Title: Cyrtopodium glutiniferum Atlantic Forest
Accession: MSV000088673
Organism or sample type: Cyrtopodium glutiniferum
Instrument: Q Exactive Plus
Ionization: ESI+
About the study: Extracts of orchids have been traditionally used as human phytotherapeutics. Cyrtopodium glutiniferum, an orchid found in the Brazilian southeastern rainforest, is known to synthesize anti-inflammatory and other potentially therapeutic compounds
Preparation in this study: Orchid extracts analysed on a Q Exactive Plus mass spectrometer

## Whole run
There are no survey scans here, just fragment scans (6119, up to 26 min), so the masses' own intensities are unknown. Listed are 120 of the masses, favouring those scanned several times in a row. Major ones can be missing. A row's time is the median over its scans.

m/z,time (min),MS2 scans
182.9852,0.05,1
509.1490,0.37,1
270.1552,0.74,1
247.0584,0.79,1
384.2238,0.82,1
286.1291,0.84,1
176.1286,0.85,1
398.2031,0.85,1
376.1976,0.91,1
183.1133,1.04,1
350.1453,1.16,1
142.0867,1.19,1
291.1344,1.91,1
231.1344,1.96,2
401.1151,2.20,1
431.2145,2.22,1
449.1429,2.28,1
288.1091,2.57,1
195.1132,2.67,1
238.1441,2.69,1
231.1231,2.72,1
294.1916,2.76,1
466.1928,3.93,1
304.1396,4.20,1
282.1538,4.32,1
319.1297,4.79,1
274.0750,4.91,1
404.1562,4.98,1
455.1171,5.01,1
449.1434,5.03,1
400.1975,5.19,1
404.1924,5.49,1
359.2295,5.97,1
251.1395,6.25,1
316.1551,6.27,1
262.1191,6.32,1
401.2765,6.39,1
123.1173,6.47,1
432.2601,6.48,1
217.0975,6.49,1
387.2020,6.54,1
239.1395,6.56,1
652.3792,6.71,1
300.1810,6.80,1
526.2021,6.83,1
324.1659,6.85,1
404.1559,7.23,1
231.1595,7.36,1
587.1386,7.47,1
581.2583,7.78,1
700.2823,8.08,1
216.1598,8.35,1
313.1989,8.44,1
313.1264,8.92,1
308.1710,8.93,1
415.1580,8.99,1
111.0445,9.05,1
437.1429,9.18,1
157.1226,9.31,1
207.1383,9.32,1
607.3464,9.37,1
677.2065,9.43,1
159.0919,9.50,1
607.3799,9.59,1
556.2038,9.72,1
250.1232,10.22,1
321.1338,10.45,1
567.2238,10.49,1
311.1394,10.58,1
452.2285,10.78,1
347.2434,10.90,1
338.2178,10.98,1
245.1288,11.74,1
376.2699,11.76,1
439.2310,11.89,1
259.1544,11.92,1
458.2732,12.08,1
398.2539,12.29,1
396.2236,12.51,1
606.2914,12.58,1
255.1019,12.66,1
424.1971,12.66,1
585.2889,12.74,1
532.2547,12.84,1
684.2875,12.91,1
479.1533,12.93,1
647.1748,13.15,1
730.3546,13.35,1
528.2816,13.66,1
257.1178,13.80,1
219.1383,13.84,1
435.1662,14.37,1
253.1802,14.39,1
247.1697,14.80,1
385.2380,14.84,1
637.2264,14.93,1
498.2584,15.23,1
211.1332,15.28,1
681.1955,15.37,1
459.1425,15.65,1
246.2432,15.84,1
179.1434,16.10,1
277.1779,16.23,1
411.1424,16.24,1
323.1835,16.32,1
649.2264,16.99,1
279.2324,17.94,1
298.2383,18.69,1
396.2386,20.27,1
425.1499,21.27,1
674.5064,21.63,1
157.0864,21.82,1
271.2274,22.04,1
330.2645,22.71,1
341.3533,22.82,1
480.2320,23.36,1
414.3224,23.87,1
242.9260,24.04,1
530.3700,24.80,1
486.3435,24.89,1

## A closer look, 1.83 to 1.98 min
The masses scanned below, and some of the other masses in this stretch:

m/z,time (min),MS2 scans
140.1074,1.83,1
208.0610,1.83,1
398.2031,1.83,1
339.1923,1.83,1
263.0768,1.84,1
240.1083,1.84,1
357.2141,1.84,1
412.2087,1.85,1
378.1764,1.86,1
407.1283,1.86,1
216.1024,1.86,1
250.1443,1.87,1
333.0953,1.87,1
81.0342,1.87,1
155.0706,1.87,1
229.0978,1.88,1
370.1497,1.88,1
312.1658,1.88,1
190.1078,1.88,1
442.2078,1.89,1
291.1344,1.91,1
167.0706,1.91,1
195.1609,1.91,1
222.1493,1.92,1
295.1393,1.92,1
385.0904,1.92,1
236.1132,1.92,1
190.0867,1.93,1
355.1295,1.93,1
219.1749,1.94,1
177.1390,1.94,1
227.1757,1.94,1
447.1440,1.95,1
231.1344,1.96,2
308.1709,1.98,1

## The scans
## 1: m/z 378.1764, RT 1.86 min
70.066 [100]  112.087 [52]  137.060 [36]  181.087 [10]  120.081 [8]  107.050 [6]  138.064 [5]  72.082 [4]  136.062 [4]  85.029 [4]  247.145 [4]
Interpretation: Ion formula probably C16H28NO9+.
Annotated peaks: 181.087: C10H13O3+; 137.060: C8H9O2+; 107.050: C7H7O+

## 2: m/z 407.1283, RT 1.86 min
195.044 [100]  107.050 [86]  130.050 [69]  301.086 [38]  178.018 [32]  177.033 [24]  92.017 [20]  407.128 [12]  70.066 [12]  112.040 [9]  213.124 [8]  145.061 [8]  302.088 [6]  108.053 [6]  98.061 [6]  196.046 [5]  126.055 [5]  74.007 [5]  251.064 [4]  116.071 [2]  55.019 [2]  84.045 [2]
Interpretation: Ion C19H23N2O6S+, likely [M+H]+ of C19H22N2O6S; structure open. Class: Carboxylic acids and derivatives.
Annotated peaks: 407.128: precursor; 301.086: C12H17N2O5S+; 213.124: C10H17N2O3+; 195.044: C5H11N2O4S+; 178.018: C5H8NO4S+; 177.033: C5H9N2O3S+; 145.061: C5H9N2O3+; 130.050: C5H8NO3+; 126.055: C6H8NO2+; 112.040: C5H6NO2+; 107.050: C7H7O+; 98.061: C5H8NO+; 92.017: C2H6NOS+; 74.007: C2H4NS+; 70.066: C4H8N+

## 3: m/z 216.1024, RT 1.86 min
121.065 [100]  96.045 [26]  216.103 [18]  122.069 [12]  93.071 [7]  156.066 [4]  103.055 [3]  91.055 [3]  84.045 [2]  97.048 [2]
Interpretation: The ion is C13H14NO2+.
Annotated peaks: 216.103: precursor; 121.065: C8H9O+ (C5H5NO lost); 96.045: C5H6NO+; 93.071: C7H9+

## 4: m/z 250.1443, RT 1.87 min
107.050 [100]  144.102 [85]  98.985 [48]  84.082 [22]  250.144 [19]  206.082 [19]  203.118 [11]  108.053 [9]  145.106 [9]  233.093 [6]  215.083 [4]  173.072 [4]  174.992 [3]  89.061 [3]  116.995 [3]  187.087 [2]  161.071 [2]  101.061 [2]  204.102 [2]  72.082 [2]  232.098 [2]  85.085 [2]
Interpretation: The ion is C14H20NO3+.
Annotated peaks: 250.144: precursor; 206.082: C11H12NO3+ (C3H8 lost); 144.102: C7H14NO2+; 107.050: C7H7O+; 84.082: C5H10N+

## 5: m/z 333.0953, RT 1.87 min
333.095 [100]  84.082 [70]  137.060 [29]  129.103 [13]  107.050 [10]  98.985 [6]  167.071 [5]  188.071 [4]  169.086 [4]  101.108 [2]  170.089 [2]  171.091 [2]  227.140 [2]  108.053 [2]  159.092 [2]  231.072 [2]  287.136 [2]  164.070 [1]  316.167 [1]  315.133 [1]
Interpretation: Small ions: 129.103 C6H13N2O+, 107.050 C7H7O+, 84.082 C5H10N+. Possible markers: 84.082 (lysine or pipecolate immonium). Formula: undetermined. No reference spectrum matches.

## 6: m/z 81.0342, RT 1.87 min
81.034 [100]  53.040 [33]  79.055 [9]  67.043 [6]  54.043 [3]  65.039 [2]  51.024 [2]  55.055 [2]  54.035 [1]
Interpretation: Ion formula probably C5H5O+.
Annotated peaks: 81.034: precursor; 53.040: C4H5+ (CO lost); 51.024: C4H3+ (CH2O lost)

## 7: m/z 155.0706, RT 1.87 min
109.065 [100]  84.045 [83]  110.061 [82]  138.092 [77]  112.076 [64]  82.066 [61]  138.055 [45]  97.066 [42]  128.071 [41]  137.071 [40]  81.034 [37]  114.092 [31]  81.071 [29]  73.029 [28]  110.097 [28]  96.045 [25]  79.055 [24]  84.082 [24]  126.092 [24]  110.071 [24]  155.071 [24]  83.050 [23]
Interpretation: Mass differences fit CH2O2 to 109.065, C2H2O3 to 81.071. Small ions: 110.061 C6H8NO+, 109.065 C7H9O+, 97.066 C6H9O+, 96.045 C5H6NO+, 84.045 C4H6NO+, 83.050 C5H7O+, 82.066 C5H8N+, 81.071 C6H9+, 81.034 C5H5O+, 79.055 C6H7+, 73.029 C3H5O2+. Possible markers: 84.045 (glutamate or glutamine fragment). Formula: undetermined. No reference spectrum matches.

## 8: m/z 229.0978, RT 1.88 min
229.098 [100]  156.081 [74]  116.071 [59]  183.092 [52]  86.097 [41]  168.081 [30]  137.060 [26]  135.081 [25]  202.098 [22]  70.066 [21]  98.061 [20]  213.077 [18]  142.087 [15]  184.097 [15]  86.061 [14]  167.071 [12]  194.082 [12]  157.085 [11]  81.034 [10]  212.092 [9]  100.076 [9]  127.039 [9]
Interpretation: Ion formula probably C13H13N2O2+.
Annotated peaks: 229.098: precursor; 183.092: C12H11N2+ (CH2O2 lost); 168.081: C12H10N+ (CH3NO2 lost); 156.081: C11H10N+ (C2H3NO2 lost); 137.060: C8H9O2+ (C5H4N2 lost); 135.081: C9H11O+ (C4H2N2O lost); 98.061: C5H8NO+; 86.061: C4H8NO+; 81.034: C5H5O+; 70.066: C4H8N+

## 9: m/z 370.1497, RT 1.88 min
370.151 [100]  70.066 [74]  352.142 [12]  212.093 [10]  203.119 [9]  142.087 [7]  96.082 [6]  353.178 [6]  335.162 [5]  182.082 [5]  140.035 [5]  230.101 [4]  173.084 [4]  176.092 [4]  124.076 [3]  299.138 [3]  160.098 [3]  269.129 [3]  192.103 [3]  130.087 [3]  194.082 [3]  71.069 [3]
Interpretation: Formula candidates: C17H24NO8+, score 0.85. If right, neutral C17H23NO8, [M+H]+. If C17H24NO8+: fragment formulas: 352.142 C17H22NO7+, 212.093 C10H14NO4+, 182.082 C9H12NO3+, 176.092 C7H14NO4+, 160.098 C7H14NO3+, 142.087 C7H12NO2+, 140.035 C6H6NO3+, 124.076 C7H10NO+, 96.082 C6H10N+, 70.066 C4H8N+. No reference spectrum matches.

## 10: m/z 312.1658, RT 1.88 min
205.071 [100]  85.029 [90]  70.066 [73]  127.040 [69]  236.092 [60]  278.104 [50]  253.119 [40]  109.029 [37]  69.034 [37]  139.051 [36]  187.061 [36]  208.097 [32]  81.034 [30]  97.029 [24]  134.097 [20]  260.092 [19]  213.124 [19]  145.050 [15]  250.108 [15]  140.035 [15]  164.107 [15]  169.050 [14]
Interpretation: The ion is C12H26NO8+.
Annotated peaks: 208.097: C11H14NO3+; 169.050: C8H9O4+; 164.107: C10H14NO+; 145.050: C6H9O4+; 127.040: C6H7O3+; 109.029: C6H5O2+; 97.029: C5H5O2+; 85.029: C4H5O2+; 81.034: C5H5O+; 69.034: C4H5O+

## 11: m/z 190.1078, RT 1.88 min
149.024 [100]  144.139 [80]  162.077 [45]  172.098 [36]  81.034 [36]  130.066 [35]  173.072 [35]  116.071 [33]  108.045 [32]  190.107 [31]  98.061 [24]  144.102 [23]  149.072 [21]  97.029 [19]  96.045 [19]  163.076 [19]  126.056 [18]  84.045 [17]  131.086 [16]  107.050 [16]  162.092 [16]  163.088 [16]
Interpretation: The ion is C8H16NO4+.

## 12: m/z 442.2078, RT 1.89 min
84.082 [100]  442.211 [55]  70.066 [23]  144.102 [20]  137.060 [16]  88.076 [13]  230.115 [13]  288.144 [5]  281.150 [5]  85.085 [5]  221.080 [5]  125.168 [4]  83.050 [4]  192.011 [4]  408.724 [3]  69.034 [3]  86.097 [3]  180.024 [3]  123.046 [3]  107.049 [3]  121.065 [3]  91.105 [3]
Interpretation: Small ions: 144.102 C7H14NO2+, 88.076 C4H10NO+, 84.082 C5H10N+, 70.066 C4H8N+. Possible markers: 84.082 (lysine or pipecolate immonium), 70.066 (proline immonium). Formula: undetermined. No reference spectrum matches.

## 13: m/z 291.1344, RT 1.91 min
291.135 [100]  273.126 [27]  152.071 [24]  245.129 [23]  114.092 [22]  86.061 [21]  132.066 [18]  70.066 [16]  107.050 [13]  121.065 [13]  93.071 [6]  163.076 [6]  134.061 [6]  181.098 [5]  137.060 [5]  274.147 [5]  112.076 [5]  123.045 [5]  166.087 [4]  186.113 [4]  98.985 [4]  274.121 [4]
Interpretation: The ion is C15H19N2O4+.
Annotated peaks: 291.135: precursor; 273.126: C15H17N2O3+ (H2O lost); 245.129: C14H17N2O2+ (CH2O2 lost); 186.113: C9H16NO3+; 181.098: C9H13N2O2+; 166.087: C9H12NO2+; 163.076: C10H11O2+; 152.071: C8H10NO2+; 137.060: C8H9O2+; 134.061: C8H8NO+; 132.066: C5H10NO3+; 123.045: C7H7O2+; 121.065: C8H9O+; 114.092: C6H12NO+; 112.076: C6H10NO+; 107.050: C7H7O+; 93.071: C7H9+; 86.061: C4H8NO+; 70.066: C4H8N+

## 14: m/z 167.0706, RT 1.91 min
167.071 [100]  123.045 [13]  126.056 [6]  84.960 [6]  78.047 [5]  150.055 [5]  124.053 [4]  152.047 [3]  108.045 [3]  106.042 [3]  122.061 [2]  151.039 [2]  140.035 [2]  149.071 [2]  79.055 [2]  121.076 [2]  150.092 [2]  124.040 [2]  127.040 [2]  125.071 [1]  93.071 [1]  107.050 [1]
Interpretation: The ion is C9H11O3+.
Annotated peaks: 167.071: precursor; 152.047: C8H8O3+•; 151.039: C8H7O3+ (CH4 lost); 127.040: C6H7O3+ (C3H4 lost); 124.053: C7H8O2+•; 123.045: C7H7O2+ (C2H4O lost); 107.050: C7H7O+ (C2H4O2 lost); 106.042: C7H6O+•; 93.071: C7H9+ (C2H2O3 lost); 79.055: C6H7+ (C3H4O3 lost); 78.047: C6H6+•

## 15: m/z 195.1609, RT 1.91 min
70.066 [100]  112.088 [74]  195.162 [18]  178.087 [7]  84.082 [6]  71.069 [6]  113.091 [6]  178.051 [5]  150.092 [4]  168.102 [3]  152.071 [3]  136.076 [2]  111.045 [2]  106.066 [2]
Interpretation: Ion formula probably C10H19N4+.
Annotated peaks: 195.162: precursor; 112.088: C5H10N3+ (C5H9N lost); 84.082: C5H10N+; 70.066: C4H8N+

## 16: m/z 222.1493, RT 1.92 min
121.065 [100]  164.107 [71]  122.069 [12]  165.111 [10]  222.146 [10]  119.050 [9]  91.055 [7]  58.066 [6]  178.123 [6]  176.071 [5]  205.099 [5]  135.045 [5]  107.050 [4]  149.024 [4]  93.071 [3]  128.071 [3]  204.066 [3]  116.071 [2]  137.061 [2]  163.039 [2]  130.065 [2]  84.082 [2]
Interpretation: The ion is C13H20NO2+.
Annotated peaks: 178.123: C11H16NO+ (C2H4O lost); 164.107: C10H14NO+ (C3H6O lost); 135.045: C8H7O2+ (C5H13N lost); 121.065: C8H9O+; 119.050: C8H7O+; 107.050: C7H7O+; 91.055: C7H7+; 58.066: C3H8N+

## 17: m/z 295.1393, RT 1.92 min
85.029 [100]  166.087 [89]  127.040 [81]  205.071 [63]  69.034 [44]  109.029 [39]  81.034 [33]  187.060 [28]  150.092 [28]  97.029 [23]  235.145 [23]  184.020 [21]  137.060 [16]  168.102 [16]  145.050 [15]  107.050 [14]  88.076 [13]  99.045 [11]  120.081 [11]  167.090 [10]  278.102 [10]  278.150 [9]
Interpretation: Small ions: 150.092 C9H12NO+, 145.050 C6H9O4+, 120.081 C8H10N+, 99.045 C5H7O2+, 88.076 C4H10NO+, 85.029 C4H5O2+, 81.034 C5H5O+, 69.034 C4H5O+. Formula: undetermined. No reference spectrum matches.

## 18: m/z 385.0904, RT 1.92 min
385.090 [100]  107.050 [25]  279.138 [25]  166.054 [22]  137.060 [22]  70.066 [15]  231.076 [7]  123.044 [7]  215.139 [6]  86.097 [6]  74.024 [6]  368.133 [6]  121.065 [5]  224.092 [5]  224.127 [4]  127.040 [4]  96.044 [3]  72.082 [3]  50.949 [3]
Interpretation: Small ions: 127.040 C6H7O3+, 123.044 C7H7O2+, 121.065 C8H9O+, 107.050 C7H7O+, 96.044 C5H6NO+, 86.097 C5H12N+, 74.024 C2H4NO2+, 72.082 C4H10N+, 70.066 C4H8N+. Possible markers: 86.097 (leucine or isoleucine immonium), 70.066 (proline immonium). Formula: undetermined. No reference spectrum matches.

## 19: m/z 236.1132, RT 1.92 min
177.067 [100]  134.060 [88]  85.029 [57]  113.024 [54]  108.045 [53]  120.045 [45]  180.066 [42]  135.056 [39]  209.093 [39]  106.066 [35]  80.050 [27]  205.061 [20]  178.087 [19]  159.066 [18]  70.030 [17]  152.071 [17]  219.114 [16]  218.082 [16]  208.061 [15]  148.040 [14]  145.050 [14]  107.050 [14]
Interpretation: Ion formula probably C9H18NO6+. The call may need more than this one scan.
Annotated peaks: 159.066: C7H11O4+ (C2H7NO2 lost); 152.071: C8H10NO2+; 145.050: C6H9O4+ (C3H9NO2 lost); 113.024: C5H5O3+; 107.050: C7H7O+; 85.029: C4H5O2+

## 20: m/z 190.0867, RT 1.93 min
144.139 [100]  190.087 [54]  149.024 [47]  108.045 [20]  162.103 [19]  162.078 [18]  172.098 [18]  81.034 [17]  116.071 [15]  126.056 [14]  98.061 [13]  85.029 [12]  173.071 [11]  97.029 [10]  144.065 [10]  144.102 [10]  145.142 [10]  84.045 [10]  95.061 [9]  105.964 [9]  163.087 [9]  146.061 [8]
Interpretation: The ion is C11H12NO2+. Another ion of the same compound would help confirm this. Some main peaks are unassigned, so the spectrum may be mixed.

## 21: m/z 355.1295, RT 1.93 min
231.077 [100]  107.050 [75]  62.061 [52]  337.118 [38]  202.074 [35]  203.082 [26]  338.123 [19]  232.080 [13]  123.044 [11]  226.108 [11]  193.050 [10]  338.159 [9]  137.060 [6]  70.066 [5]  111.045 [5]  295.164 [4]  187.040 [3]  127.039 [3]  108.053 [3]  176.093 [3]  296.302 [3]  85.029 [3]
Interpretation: Ion formula probably C19H19N2O5+.
Annotated peaks: 231.077: C12H11N2O3+; 203.082: C11H11N2O2+; 137.060: C8H9O2+; 123.044: C7H7O2+; 111.045: C6H7O2+; 107.050: C7H7O+; 70.066: C4H8N+; 62.061: C2H8NO+

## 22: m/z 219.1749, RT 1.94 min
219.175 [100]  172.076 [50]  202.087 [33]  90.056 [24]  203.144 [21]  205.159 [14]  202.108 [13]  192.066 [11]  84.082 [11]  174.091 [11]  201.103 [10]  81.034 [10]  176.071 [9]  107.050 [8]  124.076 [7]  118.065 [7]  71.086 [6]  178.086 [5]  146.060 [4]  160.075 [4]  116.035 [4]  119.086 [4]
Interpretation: Small ions: 119.086 C9H11+, 107.050 C7H7O+, 81.034 C5H5O+, 71.086 C5H11+. Formula: undetermined. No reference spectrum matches.

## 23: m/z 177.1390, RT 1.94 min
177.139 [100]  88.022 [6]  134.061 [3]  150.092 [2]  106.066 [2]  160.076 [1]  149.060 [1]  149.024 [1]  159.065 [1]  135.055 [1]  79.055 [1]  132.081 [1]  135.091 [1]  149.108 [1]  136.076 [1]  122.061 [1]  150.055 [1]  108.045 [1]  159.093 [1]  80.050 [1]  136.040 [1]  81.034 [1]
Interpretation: Ion formula probably C11H17N2+. The call may need more than this one scan.

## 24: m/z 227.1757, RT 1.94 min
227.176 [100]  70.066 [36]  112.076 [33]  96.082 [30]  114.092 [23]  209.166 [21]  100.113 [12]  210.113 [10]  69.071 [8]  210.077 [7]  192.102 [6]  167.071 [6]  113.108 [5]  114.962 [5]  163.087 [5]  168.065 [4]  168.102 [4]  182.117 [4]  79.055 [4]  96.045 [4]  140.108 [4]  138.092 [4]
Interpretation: The ion is C12H23N2O2+.
Annotated peaks: 227.176: precursor; 209.166: C12H21N2O+ (H2O lost); 168.102: C9H14NO2+ (C3H9N lost); 140.108: C8H14NO+ (C4H9NO lost); 138.092: C8H12NO+ (C4H11NO lost); 114.092: C6H12NO+; 113.108: C6H13N2+; 112.076: C6H10NO+; 100.113: C6H14N+; 96.082: C6H10N+; 96.045: C5H6NO+; 79.055: C6H7+; 70.066: C4H8N+; 69.071: C5H9+

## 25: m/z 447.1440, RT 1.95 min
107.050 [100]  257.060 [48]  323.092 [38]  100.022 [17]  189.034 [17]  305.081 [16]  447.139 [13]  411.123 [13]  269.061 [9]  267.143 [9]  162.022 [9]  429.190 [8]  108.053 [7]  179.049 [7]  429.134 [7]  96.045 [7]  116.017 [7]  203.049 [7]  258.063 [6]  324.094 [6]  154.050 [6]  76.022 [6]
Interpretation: Ion C18H27N2O9S+, likely [M+H]+ of C18H26N2O9S; structure open.
Annotated peaks: 429.134: C18H25N2O8S+ (H2O lost); 411.123: C18H23N2O7S+ (2 H2O lost); 323.092: C11H19N2O7S+; 305.081: C11H17N2O6S+; 269.061: C11H13N2O4S+; 267.143: C15H23O2S+; 257.060: C10H13N2O4S+; 203.049: C7H11N2O3S+; 189.034: C6H9N2O3S+; 179.049: C5H11N2O3S+; 154.050: C7H8NO3+; 116.017: C4H6NOS+; 107.050: C7H7O+; 100.022: C4H6NS+; 96.045: C5H6NO+; 76.022: C2H6NS+

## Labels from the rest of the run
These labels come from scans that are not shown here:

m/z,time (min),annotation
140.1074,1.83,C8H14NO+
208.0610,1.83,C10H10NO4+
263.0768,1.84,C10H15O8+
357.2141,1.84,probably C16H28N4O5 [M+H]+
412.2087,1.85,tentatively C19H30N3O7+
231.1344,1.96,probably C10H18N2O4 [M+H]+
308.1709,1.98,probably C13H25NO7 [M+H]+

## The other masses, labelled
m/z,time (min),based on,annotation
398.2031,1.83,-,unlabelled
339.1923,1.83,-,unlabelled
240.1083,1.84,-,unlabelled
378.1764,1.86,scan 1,tentatively C16H28NO9+
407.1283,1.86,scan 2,probably C19H22N2O6S [M+H]+
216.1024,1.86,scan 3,C13H14NO2+
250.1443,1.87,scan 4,C14H20NO3+
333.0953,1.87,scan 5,unlabelled
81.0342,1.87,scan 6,tentatively C5H5O+
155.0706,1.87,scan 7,unlabelled
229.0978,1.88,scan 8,tentatively C13H13N2O2+
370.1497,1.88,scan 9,unlabelled
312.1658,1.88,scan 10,C12H26NO8+
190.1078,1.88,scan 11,probably C8H16NO4+
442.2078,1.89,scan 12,unlabelled
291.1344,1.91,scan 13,C15H19N2O4+
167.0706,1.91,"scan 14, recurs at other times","C9H11O3+ (perhaps background, or a peak's tail)"
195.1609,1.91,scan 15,tentatively C10H19N4+
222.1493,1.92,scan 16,C13H20NO2+
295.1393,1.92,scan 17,unlabelled
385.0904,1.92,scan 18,unlabelled
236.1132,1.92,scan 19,tentatively C9H18NO6+
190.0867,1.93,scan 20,probably C11H12NO2+ (the spectrum may be mixed)
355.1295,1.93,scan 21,tentatively C19H19N2O5+
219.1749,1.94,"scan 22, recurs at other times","unlabelled (perhaps background, or a peak's tail)"
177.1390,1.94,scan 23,tentatively C11H17N2+
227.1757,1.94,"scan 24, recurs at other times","C12H23N2O2+ (perhaps background, or a peak's tail)"
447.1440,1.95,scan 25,probably C18H26N2O9S [M+H]+